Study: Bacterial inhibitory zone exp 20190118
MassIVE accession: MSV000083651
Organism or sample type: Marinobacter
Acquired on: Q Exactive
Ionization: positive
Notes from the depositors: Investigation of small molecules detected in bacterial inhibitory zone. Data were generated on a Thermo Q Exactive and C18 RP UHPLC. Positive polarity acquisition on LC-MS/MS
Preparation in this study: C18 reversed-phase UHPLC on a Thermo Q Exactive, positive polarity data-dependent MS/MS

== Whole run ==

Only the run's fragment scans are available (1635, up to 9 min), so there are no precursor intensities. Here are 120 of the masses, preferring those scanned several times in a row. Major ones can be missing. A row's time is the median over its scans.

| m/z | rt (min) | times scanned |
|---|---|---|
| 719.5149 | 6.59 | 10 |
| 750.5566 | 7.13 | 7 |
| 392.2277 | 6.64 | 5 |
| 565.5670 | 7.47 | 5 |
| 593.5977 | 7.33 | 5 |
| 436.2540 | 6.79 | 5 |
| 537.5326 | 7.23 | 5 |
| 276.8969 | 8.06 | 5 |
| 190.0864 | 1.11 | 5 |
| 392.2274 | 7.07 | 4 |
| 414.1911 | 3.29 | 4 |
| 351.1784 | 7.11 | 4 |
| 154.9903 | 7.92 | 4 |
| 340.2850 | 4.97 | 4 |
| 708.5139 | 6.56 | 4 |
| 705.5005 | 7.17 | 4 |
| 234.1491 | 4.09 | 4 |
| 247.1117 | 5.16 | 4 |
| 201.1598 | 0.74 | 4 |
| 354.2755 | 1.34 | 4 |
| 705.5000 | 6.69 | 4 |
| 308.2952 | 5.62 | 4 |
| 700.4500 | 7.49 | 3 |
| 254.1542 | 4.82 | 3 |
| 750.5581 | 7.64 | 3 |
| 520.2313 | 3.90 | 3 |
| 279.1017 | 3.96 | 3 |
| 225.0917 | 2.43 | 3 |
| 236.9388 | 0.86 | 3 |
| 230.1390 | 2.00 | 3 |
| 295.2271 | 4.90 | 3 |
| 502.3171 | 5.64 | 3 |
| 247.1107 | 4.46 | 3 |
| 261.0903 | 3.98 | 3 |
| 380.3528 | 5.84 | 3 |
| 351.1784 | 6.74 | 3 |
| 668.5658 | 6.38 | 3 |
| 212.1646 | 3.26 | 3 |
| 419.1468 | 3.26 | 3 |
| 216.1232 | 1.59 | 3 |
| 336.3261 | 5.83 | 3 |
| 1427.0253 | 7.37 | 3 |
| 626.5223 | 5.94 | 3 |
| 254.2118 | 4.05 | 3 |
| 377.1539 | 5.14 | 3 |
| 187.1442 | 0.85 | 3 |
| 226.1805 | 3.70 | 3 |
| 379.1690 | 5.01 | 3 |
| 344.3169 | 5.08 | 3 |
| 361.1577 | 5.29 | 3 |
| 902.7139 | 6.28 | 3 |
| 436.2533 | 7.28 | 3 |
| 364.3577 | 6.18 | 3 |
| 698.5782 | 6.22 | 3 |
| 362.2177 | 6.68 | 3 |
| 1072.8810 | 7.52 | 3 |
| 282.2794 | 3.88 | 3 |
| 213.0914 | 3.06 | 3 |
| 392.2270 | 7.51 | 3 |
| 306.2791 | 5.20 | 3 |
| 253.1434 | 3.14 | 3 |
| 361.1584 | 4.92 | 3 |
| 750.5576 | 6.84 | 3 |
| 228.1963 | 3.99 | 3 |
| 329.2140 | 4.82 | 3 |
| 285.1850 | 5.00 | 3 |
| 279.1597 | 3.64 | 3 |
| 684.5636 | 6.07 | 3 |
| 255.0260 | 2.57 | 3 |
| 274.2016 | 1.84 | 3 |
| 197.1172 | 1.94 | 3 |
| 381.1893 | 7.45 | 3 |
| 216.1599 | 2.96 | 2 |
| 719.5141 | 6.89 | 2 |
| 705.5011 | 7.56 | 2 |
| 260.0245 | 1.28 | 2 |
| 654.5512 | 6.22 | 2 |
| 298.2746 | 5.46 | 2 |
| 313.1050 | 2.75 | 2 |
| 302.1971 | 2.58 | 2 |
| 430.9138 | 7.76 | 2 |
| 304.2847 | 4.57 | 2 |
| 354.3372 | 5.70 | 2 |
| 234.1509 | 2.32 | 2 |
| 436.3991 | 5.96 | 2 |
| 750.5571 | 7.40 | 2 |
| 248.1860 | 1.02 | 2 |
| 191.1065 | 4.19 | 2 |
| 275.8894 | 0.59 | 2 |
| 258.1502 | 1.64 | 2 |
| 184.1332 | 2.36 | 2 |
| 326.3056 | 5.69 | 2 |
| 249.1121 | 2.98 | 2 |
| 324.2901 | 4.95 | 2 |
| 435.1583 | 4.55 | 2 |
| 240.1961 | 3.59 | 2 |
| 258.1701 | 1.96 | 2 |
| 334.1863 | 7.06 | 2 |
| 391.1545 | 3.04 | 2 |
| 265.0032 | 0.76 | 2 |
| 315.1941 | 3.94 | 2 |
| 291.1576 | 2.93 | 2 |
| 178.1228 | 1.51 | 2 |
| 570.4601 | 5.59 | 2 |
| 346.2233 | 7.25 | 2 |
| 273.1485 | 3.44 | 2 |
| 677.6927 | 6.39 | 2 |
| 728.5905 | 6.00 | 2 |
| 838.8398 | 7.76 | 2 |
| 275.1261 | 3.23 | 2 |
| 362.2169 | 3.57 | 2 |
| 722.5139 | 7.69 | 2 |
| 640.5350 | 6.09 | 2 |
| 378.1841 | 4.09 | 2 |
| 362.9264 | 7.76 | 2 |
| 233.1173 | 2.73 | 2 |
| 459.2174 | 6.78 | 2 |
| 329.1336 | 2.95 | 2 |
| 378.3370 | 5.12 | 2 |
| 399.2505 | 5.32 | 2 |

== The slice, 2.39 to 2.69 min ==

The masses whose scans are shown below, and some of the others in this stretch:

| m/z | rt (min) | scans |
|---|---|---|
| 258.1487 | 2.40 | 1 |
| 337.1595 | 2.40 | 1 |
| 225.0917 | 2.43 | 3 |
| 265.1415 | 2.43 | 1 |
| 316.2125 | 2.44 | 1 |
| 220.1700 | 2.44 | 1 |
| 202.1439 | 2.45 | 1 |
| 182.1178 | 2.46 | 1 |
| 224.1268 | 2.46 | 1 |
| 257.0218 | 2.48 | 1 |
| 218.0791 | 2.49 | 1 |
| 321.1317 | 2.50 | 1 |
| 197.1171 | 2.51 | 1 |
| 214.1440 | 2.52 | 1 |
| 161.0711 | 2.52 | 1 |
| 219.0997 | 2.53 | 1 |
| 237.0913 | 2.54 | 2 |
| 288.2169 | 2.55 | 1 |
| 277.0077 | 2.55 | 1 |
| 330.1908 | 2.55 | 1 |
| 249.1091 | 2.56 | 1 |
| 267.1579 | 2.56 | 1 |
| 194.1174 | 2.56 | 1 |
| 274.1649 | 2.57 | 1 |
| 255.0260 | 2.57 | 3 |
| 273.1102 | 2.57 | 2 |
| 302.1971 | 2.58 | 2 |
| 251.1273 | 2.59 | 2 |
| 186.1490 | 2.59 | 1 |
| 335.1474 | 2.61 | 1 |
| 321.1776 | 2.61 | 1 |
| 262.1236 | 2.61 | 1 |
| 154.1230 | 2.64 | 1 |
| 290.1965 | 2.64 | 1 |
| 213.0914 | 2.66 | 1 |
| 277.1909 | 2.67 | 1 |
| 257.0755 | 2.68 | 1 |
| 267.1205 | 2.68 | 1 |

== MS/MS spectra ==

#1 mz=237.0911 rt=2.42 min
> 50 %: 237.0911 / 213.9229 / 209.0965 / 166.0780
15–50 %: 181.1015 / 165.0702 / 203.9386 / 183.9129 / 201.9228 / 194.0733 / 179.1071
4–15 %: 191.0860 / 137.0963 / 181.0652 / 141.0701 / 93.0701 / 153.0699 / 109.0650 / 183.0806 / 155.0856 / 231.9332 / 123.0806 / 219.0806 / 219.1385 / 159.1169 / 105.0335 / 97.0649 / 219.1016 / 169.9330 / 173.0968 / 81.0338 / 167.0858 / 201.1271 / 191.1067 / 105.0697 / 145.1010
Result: Composition C16H13O2+; not identified further. May be an in-source fragment. Estimated probability 1.00.
Peak formulas, by exact mass:
  81.0338 = C5H5O+ (loss of C11H8O)
  105.0335 = C7H5O+ (loss of C9H8O)
  105.0697 = C8H9+ (loss of C8H4O2)
  141.0701 = C11H9+ (loss of C5H4O2)
  153.0699 = C12H9+ (loss of C4H4O2)
  155.0856 = C12H11+ (loss of C4H2O2)
  165.0702 = C13H9+ (loss of C3H4O2)
  166.0780 = C13H10+•
  167.0858 = C13H11+ (loss of C3H2O2)
  181.0652 = C13H9O+ (loss of C3H4O)
  181.1015 = C14H13+ (loss of C2O2)
  183.0806 = C13H11O+ (loss of C3H2O)
  191.0860 = C15H11+ (loss of CH2O2)
  194.0733 = C14H10O+•
  209.0965 = C15H13O+ (loss of CO)
  219.0806 = C16H11O+ (loss of H2O)
  237.0911 = precursor

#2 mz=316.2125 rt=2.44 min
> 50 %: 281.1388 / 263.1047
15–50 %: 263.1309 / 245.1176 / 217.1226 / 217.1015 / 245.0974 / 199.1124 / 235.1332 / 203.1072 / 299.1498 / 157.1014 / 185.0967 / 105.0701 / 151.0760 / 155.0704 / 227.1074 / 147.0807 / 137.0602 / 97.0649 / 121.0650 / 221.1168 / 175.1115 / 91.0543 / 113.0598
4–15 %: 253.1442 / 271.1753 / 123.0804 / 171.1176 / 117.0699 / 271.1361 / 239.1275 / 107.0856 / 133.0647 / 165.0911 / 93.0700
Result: Tentative composition C16H30NO5+. The call may need more than this one scan. Estimated probability 0.59.
Peak formulas, by exact mass:
  91.0543 = C7H7+
  93.0700 = C7H9+
  97.0649 = C6H9O+
  105.0701 = C8H9+
  107.0856 = C8H11+
  113.0598 = C6H9O2+
  117.0699 = C9H9+
  121.0650 = C8H9O+
  123.0804 = C8H11O+ (loss of C8H19NO4)
  133.0647 = C9H9O+
  137.0602 = C8H9O2+
  147.0807 = C10H11O+
  151.0760 = C9H11O2+
  155.0704 = C8H11O3+ (loss of C8H19NO2)
  157.1014 = C12H13+
  165.0911 = C10H13O2+
  171.1176 = C13H15+
  185.0967 = C13H13O+
  199.1124 = C14H15O+
  203.1072 = C13H15O2+
  217.1226 = C14H17O2+
  221.1168 = C13H17O3+
  235.1332 = C14H19O3+
  239.1275 = C13H19O4+
  253.1442 = C14H21O4+

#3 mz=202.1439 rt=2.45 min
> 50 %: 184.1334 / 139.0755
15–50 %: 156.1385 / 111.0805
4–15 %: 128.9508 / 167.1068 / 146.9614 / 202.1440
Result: Likely formula C10H19NO3 ([M+H]+, ion C10H20NO3+). Estimated probability 0.89. Class: Fatty Acyls.
Peak formulas, by exact mass:
  111.0805 = C7H11O+ (loss of C3H9NO2)
  139.0755 = C8H11O2+
  156.1385 = C9H18NO+ (loss of CH2O2)
  167.1068 = C10H15O2+ (loss of H2O + NH3)
  184.1334 = C10H18NO2+ (loss of H2O)
  202.1440 = precursor
Ranked candidates for C10H19NO3 [M+H]+:
  8-(dimethylamino)-8-oxooctanoic acid, CN(C)C(=O)CCCCCCC(=O)O (in silico), p=0.19
  none of these, p=0.81

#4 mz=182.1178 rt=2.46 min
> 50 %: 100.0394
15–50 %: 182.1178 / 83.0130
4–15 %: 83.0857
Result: Likely formula C10H15NO2 ([M+H]+, ion C10H16NO2+). Estimated probability 0.93.
Peak formulas, by exact mass:
  83.0130 = C4H3O2+ (loss of C6H13N)
  83.0857 = C6H11+ (loss of C4H5NO2)
  100.0394 = C4H6NO2+ (loss of C6H10)
  182.1178 = precursor
Ranked candidates for C10H15NO2 [M+H]+:
  O=CC=CC(=O)NC1CCCCC1 (in silico), p=0.14
  none of these, p=0.86

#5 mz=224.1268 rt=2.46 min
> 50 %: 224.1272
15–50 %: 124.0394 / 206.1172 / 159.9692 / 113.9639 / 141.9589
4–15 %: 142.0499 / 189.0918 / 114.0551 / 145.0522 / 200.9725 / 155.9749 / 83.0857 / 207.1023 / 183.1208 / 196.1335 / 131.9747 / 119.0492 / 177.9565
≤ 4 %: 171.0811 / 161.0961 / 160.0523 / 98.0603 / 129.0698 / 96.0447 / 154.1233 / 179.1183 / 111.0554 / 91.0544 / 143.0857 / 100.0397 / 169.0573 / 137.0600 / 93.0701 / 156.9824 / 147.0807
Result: Comes out with scan 3, and the two masses fit one molecule, C10H19NO3, as [M+H]+ there and [M+Na]+ here. That would make the ion C10H19NNaO3+.

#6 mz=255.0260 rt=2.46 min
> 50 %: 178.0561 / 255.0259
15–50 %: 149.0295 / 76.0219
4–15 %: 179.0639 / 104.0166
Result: Tentative composition C10H11N2O2S2+. Estimated probability 0.76.
Peak formulas, by exact mass:
  76.0219 = C2H6NS+ (loss of C8H5NO2S)
  104.0166 = C3H6NOS+ (loss of C7H5NOS)
  149.0295 = C8H7NS+•
  178.0561 = C9H10N2S+•
  179.0639 = C9H11N2S+ (loss of CO2S)
  255.0259 = precursor

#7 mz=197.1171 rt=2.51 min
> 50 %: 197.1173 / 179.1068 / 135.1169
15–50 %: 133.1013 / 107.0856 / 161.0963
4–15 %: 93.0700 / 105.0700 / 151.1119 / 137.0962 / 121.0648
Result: [M+H]+ of Loliolide (C11H16O3); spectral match. CC1(C)CC(O)CC2(C)OC(=O)C=C12. (Organoheterocyclic compounds / Benzofurans).
Peak formulas, by exact mass:
  93.0700 = C7H9+ (loss of C4H8O3)
  105.0700 = C8H9+ (loss of C3H8O3)
  107.0856 = C8H11+ (loss of C3H6O3)
  121.0648 = C8H9O+ (loss of C3H8O2)
  133.1013 = C10H13+ (loss of CH2O2 + H2O)
  135.1169 = C10H15+ (loss of CH2O3)
  137.0962 = C9H13O+ (loss of C2H4O2)
  151.1119 = C10H15O+ (loss of CH2O2)
  161.0963 = C11H13O+ (loss of 2 H2O)
  179.1068 = C11H15O2+ (loss of H2O)
  197.1173 = precursor

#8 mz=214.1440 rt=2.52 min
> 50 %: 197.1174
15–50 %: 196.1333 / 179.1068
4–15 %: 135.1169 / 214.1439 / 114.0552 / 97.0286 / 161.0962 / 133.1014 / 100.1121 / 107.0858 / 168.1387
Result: Elutes with scan 7, and together they fit one molecule, C11H16O3, as [M+H]+ there and [M+NH4]+ here. The ion is then C11H20NO3+.
Peak formulas, by exact mass:
  97.0286 = C5H5O2+ (loss of C6H15NO)
  107.0858 = C8H11+ (loss of C3H9NO3)
  133.1014 = C10H13+
  135.1169 = C10H15+ (loss of CH5NO3)
  161.0962 = C11H13O+ (loss of 2 H2O + NH3)
  168.1387 = C10H18NO+ (loss of CH2O2)
  179.1068 = C11H15O2+ (loss of H2O + NH3)
  196.1333 = C11H18NO2+ (loss of H2O)
  197.1174 = C11H17O3+ (loss of NH3)
  214.1439 = precursor

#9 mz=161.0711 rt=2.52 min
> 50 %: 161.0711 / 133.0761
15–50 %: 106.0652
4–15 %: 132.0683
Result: Likely formula C9H8N2O ([M+H]+, ion C9H9N2O+). Estimated probability 1.00.
Peak formulas, by exact mass:
  106.0652 = C7H8N+ (loss of C2HNO)
  133.0761 = C8H9N2+ (loss of CO)
  161.0711 = precursor
Ranked candidates for C9H8N2O [M+H]+:
  N-(1H-indol-3-yl)formamide, O=CNc1c[nH]c2ccccc12, p=0.20
  4-(1,3-oxazol-5-yl)aniline, Nc1ccc(-c2cnco2)cc1, p=0.04
  none of these, p=0.76

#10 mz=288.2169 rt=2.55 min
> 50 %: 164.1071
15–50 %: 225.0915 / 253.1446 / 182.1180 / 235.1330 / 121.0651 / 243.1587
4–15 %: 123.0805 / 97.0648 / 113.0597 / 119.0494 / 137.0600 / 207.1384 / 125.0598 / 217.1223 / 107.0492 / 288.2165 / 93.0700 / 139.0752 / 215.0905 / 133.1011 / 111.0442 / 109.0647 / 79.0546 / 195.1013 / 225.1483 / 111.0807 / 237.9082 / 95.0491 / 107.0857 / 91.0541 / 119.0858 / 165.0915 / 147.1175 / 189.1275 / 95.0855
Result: Tentative composition C15H30NO4+. Much of the strong signal is not assigned to this ion.

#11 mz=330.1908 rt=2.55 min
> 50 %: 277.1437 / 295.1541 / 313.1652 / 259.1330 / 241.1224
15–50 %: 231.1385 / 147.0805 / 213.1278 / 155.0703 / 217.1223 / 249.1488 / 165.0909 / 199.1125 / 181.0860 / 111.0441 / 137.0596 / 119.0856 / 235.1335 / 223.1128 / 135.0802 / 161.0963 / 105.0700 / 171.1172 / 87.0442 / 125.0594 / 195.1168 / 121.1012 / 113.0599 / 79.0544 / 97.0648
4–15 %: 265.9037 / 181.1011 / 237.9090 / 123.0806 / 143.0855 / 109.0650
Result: Likely formula C16H24O6 ([M+NH4]+, ion C16H28NO6+). Estimated probability 0.99.
Peak formulas, by exact mass:
  79.0544 = C6H7+
  87.0442 = C4H7O2+
  97.0648 = C6H9O+
  105.0700 = C8H9+
  109.0650 = C7H9O+
  111.0441 = C6H7O2+
  113.0599 = C6H9O2+
  119.0856 = C9H11+
  121.1012 = C9H13+
  123.0806 = C8H11O+
  125.0594 = C7H9O2+
  135.0802 = C9H11O+ (loss of C7H17NO5)
  137.0596 = C8H9O2+ (loss of C8H19NO4)
  143.0855 = C11H11+
  147.0805 = C10H11O+
  155.0703 = C8H11O3+ (loss of C8H17NO3)
  161.0963 = C11H13O+
  165.0909 = C10H13O2+ (loss of C6H15NO4)
  171.1172 = C13H15+
  181.0860 = C10H13O3+ (loss of C6H15NO3)
  181.1011 = C14H13+
  195.1168 = C15H15+
  199.1125 = C14H15O+
  213.1278 = C15H17O+
  217.1223 = C14H17O2+
  231.1385 = C15H19O2+
  235.1335 = C14H19O3+
  241.1224 = C16H17O2+
  249.1488 = C15H21O3+
  259.1330 = C16H19O3+
  277.1437 = C16H21O4+ (loss of 2 H2O + NH3)
  295.1541 = C16H23O5+ (loss of H2O + NH3)
  313.1652 = C16H25O6+ (loss of NH3)

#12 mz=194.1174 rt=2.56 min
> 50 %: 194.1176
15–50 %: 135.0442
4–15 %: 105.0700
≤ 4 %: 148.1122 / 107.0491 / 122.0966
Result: Composition C11H16NO2+; not identified further. Estimated probability 1.00.
Peak formulas, by exact mass:
  105.0700 = C8H9+ (loss of C3H7NO2)
  107.0491 = C7H7O+ (loss of C4H9NO)
  122.0966 = C8H12N+ (loss of C3H4O2)
  135.0442 = C8H7O2+ (loss of C3H9N)
  148.1122 = C10H14N+ (loss of CH2O2)
  194.1176 = precursor
Ranked candidates for C11H16NO2 [M]+:
  (4-carboxyphenyl)methyl-trimethylazanium, C[N+](C)(C)Cc1ccc(C(=O)O)cc1, p=0.27
  none of these, p=0.73

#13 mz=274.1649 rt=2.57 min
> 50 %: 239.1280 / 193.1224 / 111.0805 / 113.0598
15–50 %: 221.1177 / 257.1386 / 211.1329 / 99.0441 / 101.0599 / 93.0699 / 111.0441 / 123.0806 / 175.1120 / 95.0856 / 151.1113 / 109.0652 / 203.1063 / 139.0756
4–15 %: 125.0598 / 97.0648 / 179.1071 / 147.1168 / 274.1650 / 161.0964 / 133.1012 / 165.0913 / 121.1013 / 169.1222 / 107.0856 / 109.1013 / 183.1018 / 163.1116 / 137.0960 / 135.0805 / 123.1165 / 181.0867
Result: Likely formula C13H20O5 ([M+NH4]+, ion C13H24NO5+). Estimated probability 0.97.
Peak formulas, by exact mass:
  93.0699 = C7H9+ (loss of C6H15NO5)
  95.0856 = C7H11+ (loss of C6H13NO5)
  97.0648 = C6H9O+ (loss of C7H15NO4)
  99.0441 = C5H7O2+ (loss of C8H17NO3)
  101.0599 = C5H9O2+ (loss of C8H15NO3)
  107.0856 = C8H11+ (loss of C5H13NO5)
  109.0652 = C7H9O+ (loss of C6H15NO4)
  109.1013 = C8H13+ (loss of C5H11NO5)
  111.0441 = C6H7O2+ (loss of C7H17NO3)
  111.0805 = C7H11O+ (loss of C6H13NO4)
  113.0598 = C6H9O2+ (loss of C7H15NO3)
  121.1013 = C9H13+ (loss of C4H11NO5)
  123.0806 = C8H11O+ (loss of C5H13NO4)
  123.1165 = C9H15+ (loss of C4H9NO5)
  125.0598 = C7H9O2+ (loss of C6H15NO3)
  133.1012 = C10H13+
  135.0805 = C9H11O+
  137.0960 = C9H13O+ (loss of C4H11NO4)
  139.0756 = C8H11O2+ (loss of C5H13NO3)
  147.1168 = C11H15+
  151.1113 = C10H15O+ (loss of C3H9NO4)
  161.0964 = C11H13O+
  163.1116 = C11H15O+
  165.0913 = C10H13O2+
  169.1222 = C10H17O2+ (loss of C3H7NO3)
  175.1120 = C12H15O+
  179.1071 = C11H15O2+
  181.0867 = C10H13O3+
  183.1018 = C10H15O3+ (loss of C3H9NO2)
  193.1224 = C12H17O2+
  203.1063 = C13H15O2+
  211.1329 = C12H19O3+ (loss of CH5NO2)
  221.1177 = C13H17O3+ (loss of 2 H2O + NH3)
  239.1280 = C13H19O4+ (loss of H2O + NH3)
  257.1386 = C13H21O5+ (loss of NH3)
  274.1650 = precursor
Ranked candidates for C13H20O5 [M+NH4]+:
  CC1CC(C)(C2OC(=O)C(C)C(O)C2C)OC1=O, p=0.26
  CC(=O)C1(C)CC2(O)CC(C)(C(C)=O)OC2(C)O1, p=0.08
  none of these, p=0.66

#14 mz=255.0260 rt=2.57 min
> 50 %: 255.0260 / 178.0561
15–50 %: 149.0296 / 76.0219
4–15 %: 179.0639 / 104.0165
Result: Tentative composition C10H11N2O2S2+. Estimated probability 0.76.
Peak formulas, by exact mass:
  76.0219 = C2H6NS+ (loss of C8H5NO2S)
  104.0165 = C3H6NOS+ (loss of C7H5NOS)
  149.0296 = C8H7NS+•
  178.0561 = C9H10N2S+•
  179.0639 = C9H11N2S+ (loss of CO2S)
  255.0260 = precursor

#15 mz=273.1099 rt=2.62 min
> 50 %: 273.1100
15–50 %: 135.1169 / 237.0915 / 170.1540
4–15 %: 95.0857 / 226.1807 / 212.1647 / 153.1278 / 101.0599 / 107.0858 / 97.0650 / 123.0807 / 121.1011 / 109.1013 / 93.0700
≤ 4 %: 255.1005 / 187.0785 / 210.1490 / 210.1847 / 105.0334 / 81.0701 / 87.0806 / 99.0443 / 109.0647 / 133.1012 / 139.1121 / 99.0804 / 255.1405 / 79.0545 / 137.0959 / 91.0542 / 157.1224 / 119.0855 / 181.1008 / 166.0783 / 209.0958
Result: Likely formula C14H18O4 ([M+Na]+, ion C14H18NaO4+). Estimated probability 0.84.
Peak formulas, by exact mass:
  79.0545 = C6H7+ (loss of C8H11NaO4)
  81.0701 = C6H9+ (loss of C8H9NaO4)
  87.0806 = C5H11O+ (loss of C9H7NaO3)
  91.0542 = C7H7+ (loss of C7H11NaO4)
  93.0700 = C7H9+ (loss of C7H9NaO4)
  95.0857 = C7H11+ (loss of C7H7NaO4)
  97.0650 = C6H9O+ (loss of C8H9NaO3)
  99.0443 = C5H7O2+ (loss of C9H11NaO2)
  99.0804 = C6H11O+ (loss of C8H7NaO3)
  101.0599 = C5H9O2+ (loss of C9H9NaO2)
  105.0334 = C7H5O+ (loss of C7H13NaO3)
  107.0858 = C8H11+ (loss of C6H7NaO4)
  109.0647 = C7H9O+ (loss of C7H9NaO3)
  109.1013 = C8H13+ (loss of C6H5NaO4)
  119.0855 = C9H11+ (loss of C5H7NaO4)
  121.1011 = C9H13+ (loss of C5H5NaO4)
  123.0807 = C8H11O+ (loss of C6H7NaO3)
  133.1012 = C10H13+ (loss of C4H5NaO4)
  135.1169 = C10H15+ (loss of C4H3NaO4)
  137.0959 = C9H13O+ (loss of C5H5NaO3)
  139.1121 = C9H15O+ (loss of C5H3NaO3)
  153.1278 = C10H17O+ (loss of C4HNaO3)
  181.1008 = C14H13+
  255.1005 = C14H16NaO3+ (loss of H2O)
  273.1100 = precursor

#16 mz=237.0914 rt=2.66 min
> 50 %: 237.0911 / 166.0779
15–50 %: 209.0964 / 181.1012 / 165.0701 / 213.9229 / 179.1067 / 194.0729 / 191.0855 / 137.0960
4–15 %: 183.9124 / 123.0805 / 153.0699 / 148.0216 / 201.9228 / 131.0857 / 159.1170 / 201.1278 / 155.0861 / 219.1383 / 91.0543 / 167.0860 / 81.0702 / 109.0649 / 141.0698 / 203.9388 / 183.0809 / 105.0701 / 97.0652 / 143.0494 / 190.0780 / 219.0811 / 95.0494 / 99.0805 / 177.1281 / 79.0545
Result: Composition C16H13O2+; not identified further. Estimated probability 1.00.
Peak formulas, by exact mass:
  79.0545 = C6H7+ (loss of C10H6O2)
  91.0543 = C7H7+ (loss of C9H6O2)
  95.0494 = C6H7O+ (loss of C10H6O)
  105.0701 = C8H9+ (loss of C8H4O2)
  141.0698 = C11H9+ (loss of C5H4O2)
  143.0494 = C10H7O+ (loss of C6H6O)
  153.0699 = C12H9+ (loss of C4H4O2)
  155.0861 = C12H11+ (loss of C4H2O2)
  165.0701 = C13H9+ (loss of C3H4O2)
  166.0779 = C13H10+•
  167.0860 = C13H11+ (loss of C3H2O2)
  181.1012 = C14H13+ (loss of C2O2)
  183.0809 = C13H11O+ (loss of C3H2O)
  190.0780 = C15H10+•
  191.0855 = C15H11+ (loss of CH2O2)
  194.0729 = C14H10O+•
  209.0964 = C15H13O+ (loss of CO)
  219.0811 = C16H11O+ (loss of H2O)
  237.0911 = precursor

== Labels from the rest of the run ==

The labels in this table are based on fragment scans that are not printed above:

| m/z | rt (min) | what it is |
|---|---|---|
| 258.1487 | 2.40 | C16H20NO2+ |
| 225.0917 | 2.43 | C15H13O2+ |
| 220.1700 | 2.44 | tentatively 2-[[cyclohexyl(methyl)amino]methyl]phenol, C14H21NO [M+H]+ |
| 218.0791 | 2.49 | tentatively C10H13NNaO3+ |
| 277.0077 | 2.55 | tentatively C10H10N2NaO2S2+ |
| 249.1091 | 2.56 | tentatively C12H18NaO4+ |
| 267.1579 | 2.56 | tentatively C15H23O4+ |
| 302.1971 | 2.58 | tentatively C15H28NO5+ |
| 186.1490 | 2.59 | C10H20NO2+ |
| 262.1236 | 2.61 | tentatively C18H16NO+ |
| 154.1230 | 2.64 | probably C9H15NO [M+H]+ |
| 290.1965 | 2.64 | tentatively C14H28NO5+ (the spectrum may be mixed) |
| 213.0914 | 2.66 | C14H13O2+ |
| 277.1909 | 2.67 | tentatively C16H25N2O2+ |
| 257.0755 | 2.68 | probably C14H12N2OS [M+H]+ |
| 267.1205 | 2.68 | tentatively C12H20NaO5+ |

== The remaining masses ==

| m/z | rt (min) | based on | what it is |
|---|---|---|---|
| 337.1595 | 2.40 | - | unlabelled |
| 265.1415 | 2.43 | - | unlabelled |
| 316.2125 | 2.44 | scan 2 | tentatively C16H30NO5+ |
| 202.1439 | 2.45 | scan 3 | probably C10H19NO3 [M+H]+ |
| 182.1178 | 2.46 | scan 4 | probably C10H15NO2 [M+H]+ |
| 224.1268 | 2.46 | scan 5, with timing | probably [M+Na]+ of the molecule that gives 202.1439 (C10H19NO3) |
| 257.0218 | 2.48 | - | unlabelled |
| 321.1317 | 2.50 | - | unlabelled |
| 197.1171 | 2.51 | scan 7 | putatively Loliolide, C11H16O3 [M+H]+ |
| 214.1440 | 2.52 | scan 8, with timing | probably [M+NH4]+ of the molecule that gives 197.1171 (putatively Loliolide) |
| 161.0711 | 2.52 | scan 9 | probably C9H8N2O [M+H]+ |
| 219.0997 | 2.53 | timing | probably [M+Na]+ of the molecule that gives 197.1171 (putatively Loliolide) |
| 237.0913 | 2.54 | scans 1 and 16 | C16H13O2+ |
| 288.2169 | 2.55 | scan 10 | tentatively C15H30NO4+ (the spectrum may be mixed) |
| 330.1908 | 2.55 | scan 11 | probably C16H24O6 [M+NH4]+ |
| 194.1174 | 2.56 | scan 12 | C11H16NO2+ |
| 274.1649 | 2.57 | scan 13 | probably C13H20O5 [M+NH4]+ |
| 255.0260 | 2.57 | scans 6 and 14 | tentatively C10H11N2O2S2+ |
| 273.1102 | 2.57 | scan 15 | probably C14H18O4 [M+Na]+ |
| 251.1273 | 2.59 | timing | probably [M+H]+ of the molecule that gives 273.1102 (C14H18O4) |
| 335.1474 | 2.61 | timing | probably [M+Na]+ of the molecule that gives 330.1908 (C16H24O6) |
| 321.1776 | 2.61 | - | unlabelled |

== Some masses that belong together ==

- At 2.45 min, 2 masses probably come from one molecule, C10H19NO3: 202.1439 [M+H]+ and 224.1268 [M+Na]+.
- At 2.51 min, 3 masses probably come from one molecule, putatively Loliolide (C11H16O3): 197.1171 [M+H]+, 219.0997 [M+Na]+ and 214.1440 [M+NH4]+.
- At 2.55 min, 2 masses probably come from one molecule, C16H24O6: 330.1908 [M+NH4]+ and 335.1474 [M+Na]+.
- At 2.57 min, 2 masses probably come from one molecule, C14H18O4: 273.1102 [M+Na]+ and 251.1273 [M+H]+.